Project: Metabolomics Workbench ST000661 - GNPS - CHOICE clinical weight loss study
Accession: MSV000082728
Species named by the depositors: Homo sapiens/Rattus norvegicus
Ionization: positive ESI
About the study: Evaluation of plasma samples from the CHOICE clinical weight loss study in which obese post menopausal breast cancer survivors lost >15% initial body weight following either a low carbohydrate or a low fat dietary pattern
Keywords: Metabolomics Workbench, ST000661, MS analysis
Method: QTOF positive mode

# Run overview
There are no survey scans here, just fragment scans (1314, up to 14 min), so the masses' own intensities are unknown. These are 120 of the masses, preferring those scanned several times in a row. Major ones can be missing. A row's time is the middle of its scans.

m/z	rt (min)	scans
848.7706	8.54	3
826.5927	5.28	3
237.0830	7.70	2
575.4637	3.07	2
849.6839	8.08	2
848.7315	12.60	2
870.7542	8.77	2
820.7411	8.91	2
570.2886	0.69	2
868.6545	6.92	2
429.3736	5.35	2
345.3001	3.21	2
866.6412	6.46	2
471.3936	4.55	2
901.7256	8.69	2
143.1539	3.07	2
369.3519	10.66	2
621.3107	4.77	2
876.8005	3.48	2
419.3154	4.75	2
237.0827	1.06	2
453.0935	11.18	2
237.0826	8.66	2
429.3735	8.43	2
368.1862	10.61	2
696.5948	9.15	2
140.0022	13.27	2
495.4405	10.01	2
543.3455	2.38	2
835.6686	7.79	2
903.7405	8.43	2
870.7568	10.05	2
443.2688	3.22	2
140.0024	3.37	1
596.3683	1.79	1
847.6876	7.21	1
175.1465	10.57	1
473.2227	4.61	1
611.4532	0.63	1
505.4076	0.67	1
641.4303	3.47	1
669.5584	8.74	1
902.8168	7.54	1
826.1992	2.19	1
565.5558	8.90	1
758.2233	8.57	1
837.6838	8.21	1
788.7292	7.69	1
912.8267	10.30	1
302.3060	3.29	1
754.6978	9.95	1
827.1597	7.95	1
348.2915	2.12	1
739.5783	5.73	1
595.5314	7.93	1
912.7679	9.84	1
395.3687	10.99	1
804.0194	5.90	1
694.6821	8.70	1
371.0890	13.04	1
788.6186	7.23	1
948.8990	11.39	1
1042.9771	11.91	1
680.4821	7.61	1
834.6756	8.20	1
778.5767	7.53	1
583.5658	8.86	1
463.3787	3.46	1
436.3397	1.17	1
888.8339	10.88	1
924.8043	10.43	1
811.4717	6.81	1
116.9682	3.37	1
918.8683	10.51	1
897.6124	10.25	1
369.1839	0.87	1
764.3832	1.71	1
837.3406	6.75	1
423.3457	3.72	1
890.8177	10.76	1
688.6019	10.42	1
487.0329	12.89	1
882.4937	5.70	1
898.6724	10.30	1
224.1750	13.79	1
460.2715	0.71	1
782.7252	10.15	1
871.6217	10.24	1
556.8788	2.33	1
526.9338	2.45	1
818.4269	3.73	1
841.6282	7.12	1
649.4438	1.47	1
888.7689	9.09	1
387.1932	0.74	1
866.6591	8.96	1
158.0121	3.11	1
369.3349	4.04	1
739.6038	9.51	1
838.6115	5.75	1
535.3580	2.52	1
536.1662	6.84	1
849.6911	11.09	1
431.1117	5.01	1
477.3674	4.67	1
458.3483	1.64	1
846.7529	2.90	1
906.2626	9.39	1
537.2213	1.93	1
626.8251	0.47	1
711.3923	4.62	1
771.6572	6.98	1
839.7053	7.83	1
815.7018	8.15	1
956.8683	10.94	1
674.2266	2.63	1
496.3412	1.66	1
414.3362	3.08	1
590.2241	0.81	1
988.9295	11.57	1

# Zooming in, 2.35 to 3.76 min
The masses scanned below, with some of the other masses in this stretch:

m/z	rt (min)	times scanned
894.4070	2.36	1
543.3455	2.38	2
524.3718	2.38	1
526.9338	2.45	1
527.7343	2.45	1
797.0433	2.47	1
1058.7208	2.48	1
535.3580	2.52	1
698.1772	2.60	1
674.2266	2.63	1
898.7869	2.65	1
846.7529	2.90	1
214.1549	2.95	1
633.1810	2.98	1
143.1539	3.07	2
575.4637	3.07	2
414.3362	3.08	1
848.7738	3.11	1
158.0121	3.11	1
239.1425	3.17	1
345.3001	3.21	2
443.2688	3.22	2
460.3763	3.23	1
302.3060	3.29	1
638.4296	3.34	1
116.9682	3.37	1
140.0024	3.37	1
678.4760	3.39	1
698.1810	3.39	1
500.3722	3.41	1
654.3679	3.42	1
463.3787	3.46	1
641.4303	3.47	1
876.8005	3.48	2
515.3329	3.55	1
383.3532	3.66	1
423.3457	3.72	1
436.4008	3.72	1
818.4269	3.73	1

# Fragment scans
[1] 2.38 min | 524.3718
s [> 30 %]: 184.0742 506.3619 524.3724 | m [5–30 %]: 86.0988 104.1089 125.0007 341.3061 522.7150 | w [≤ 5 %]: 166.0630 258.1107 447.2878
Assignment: Lipid LPC 18:0 (C26H54NO7P, [M+H]+), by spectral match.
Fragment ions:
- 125.0007 C2H6O4P+
- 166.0630 C5H13NO3P+
- 184.0742 C5H15NO4P+
- 258.1107 C8H21NO6P+
- 341.3061 C21H41O3+
- 447.2878 C23H44O6P+
- 506.3619 C26H53NO6P+ (H2O lost)
- 524.3724 C26H55NO7P+ (precursor)

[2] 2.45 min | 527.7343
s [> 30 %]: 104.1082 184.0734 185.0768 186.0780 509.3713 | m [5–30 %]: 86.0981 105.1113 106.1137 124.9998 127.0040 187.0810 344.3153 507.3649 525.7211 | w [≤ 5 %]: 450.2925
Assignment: Fragments with one fitting formula: 127.0040 C5H3O4+, 104.1082 C5H14NO+. Often a marker: 104.1082 (choline); isomers are possible.

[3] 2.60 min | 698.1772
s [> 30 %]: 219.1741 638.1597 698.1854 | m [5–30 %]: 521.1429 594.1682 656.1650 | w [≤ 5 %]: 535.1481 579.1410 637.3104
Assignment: Neutral losses: C2H2O to 656.1650, C2H4O2 to 638.1597.

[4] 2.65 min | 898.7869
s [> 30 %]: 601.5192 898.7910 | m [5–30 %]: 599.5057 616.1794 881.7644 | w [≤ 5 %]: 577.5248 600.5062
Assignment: triacylglycerol; TG 54:5; C57H100O6; [M+NH4]+. Only the total of carbons and double bonds is known.
Fragment ions:
- 599.5057 C39H67O4+
- 601.5192 C39H69O4+
- 881.7644 C57H101O6+ (NH3 lost)
- 898.7910 C57H104NO6+ (precursor)

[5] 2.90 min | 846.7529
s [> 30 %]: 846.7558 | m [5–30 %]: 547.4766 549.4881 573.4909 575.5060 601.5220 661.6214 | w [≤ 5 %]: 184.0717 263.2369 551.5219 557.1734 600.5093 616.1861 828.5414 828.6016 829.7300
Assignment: triacylglycerol; TG 50:3; C53H96O6; [M+NH4]+.
Fragment ions:
- 547.4766 C35H63O4+
- 549.4881 C35H65O4+
- 573.4909 C37H65O4+
- 575.5060 C37H67O4+
- 601.5220 C39H69O4+
- 829.7300 C53H97O6+ (NH3 lost)
- 846.7558 C53H100NO6+ (precursor)

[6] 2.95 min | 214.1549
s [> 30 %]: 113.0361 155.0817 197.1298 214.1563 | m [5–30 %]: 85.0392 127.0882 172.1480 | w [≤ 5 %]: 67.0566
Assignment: Best ion formula, uncertain: C10H20N3O2+. This spectrum alone may not be enough to confirm it. Confidence 0.62.
Fragment ions:
- 85.0392 C3H5N2O+
- 155.0817 C7H11N2O2+ (C3H9N lost)
- 197.1298 C10H17N2O2+ (NH3 lost)
- 214.1563 C10H20N3O2+ (precursor)

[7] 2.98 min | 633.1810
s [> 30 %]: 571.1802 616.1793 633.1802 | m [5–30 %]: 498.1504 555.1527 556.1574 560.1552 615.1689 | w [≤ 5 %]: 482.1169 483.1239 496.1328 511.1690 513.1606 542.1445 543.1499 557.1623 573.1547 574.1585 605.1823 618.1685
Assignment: Ion C36H22FN8O3+; neutral C36H21FN8O3, RDBE 30; structure open.
Fragment ions:
- 542.1445 C35H17FN5O+ (CH5N3O2 lost)
- 560.1552 C35H19FN5O2+ (CH3N3O lost)
- 571.1802 C35H20FN8+ (CH2O3 lost)
- 573.1547 C34H19N7O3+•
- 605.1823 C35H22FN8O2+ (CO lost)
- 615.1689 C36H20FN8O2+ (H2O lost)
- 616.1793 C36H21FN8O2+•
- 633.1802 C36H22FN8O3+ (precursor)

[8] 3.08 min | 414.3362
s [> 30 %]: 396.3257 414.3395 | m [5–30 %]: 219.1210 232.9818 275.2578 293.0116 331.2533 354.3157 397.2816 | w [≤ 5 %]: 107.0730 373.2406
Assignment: Best ion formula, uncertain: C27H44NO2+. Confidence 0.50.
Possible structures for C27H43NO2 [M+H]+ (probability):
- 16% CC1CCC2N(C1)CC1C3CC4C(CC=C5CC(O)CCC54C)C3CCC1C2(C)O
- 7% CC(C)CCCC(C)C1CCC2C3CC(=O)C4=CNC(=O)CCC4(C)C3CCC12C
- 77% something else
Fragment ions:
- 331.2533 C21H33NO2+•
- 354.3157 C25H40N+ (C2H4O2 lost)
- 396.3257 C27H42NO+ (H2O lost)
- 414.3395 C27H44NO2+ (precursor)

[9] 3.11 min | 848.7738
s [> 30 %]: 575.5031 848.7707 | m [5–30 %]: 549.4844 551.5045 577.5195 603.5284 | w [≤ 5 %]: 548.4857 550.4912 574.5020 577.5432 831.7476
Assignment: Level 3: TG 50:2 | C53H98O6 | [M+NH4]+.
Fragment ions:
- 551.5045 C35H67O4+
- 574.5020 C33H68NO6+
- 575.5031 C37H67O4+
- 577.5195 C37H69O4+
- 848.7707 C53H102NO6+ (precursor)

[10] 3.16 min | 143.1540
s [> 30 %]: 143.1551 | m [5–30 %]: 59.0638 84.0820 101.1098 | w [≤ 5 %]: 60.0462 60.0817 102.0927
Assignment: Likely formula C8H18N2 ([M+H]+, ion C8H19N2+).

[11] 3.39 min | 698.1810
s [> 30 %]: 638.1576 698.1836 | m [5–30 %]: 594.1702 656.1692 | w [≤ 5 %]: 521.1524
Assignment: Formula candidates: C26H36NO21+, score 0.15. Neutral losses: C2H2O to 656.1692, C2H4O2 to 638.1576.

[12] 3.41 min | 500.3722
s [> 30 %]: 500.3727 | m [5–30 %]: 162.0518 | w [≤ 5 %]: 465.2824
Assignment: Likely formula C29H51NO4 ([M+Na]+, ion C29H51NNaO4+). This ion alone may not settle the call. Confidence 0.86.
Fragment ions:
- 162.0518 C7H9NNaO2+
- 500.3727 C29H51NNaO4+ (precursor)

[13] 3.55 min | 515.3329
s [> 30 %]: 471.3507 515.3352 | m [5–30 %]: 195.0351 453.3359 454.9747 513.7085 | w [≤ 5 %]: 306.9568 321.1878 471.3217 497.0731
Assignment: Best ion formula, uncertain: C29H48NaO6+. This scan alone may not settle the call.

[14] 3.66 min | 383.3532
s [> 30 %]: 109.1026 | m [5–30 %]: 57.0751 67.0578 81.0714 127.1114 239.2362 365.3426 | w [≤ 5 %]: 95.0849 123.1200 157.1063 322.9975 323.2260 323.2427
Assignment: Formula candidates: C24H47O3+, score 0.95. Top candidate: [M+H]+ of C24H46O3. Under C24H47O3+: fragment formulas: 365.3426 C24H45O2+, 239.2362 C16H31O+, 127.1114 C8H15O+, 109.1026 C8H13+. Neutral losses: H2O to 365.3426.

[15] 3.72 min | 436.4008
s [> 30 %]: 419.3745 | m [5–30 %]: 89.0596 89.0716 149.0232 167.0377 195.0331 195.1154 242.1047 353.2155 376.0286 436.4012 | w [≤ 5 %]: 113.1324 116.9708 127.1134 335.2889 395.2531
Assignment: Likely formula C24H50O5 ([M+NH4]+, ion C24H54NO5+). This scan alone may not settle the call. Confidence 0.91.
Possible structures for C24H50O5 [M+NH4]+ (probability):
- 42% 2-[2-[2-(2-hexadecoxyethoxy)ethoxy]ethoxy]ethanol, CCCCCCCCCCCCCCCCOCCOCCOCCOCCO
- 58% something else
Fragment ions:
- 113.1324 C8H17+
- 419.3745 C24H51O5+ (NH3 lost)
- 436.4012 C24H54NO5+ (precursor)

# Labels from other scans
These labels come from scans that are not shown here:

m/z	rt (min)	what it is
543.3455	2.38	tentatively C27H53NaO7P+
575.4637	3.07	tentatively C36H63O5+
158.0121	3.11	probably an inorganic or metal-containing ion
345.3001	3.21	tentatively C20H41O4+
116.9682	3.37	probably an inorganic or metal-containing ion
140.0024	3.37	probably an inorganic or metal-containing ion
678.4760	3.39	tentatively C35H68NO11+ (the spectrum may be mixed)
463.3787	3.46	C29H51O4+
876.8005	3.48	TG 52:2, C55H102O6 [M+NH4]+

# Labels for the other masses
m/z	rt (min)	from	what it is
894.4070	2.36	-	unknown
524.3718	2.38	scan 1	putatively LPC 18:0, C26H54NO7P [M+H]+
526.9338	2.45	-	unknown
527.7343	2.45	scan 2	unknown
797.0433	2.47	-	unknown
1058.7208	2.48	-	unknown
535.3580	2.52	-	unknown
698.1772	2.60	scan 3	unknown
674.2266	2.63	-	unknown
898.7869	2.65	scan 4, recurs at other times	TG 54:5, C57H100O6 [M+NH4]+ (perhaps background, or a peak's tail)
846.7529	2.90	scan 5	TG 50:3, C53H96O6 [M+NH4]+
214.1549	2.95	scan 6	tentatively C10H20N3O2+
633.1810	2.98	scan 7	C36H22FN8O3+
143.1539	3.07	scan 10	probably C8H18N2 [M+H]+
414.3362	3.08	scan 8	tentatively C27H44NO2+
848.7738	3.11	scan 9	TG 50:2, C53H98O6 [M+NH4]+
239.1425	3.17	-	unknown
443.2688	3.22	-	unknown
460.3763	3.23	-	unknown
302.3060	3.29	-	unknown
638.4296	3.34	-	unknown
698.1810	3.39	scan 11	unknown
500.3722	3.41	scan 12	probably C29H51NO4 [M+Na]+
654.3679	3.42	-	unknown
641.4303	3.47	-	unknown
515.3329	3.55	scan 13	tentatively C29H48NaO6+
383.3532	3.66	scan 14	unknown
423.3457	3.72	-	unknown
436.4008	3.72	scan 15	probably C24H50O5 [M+NH4]+
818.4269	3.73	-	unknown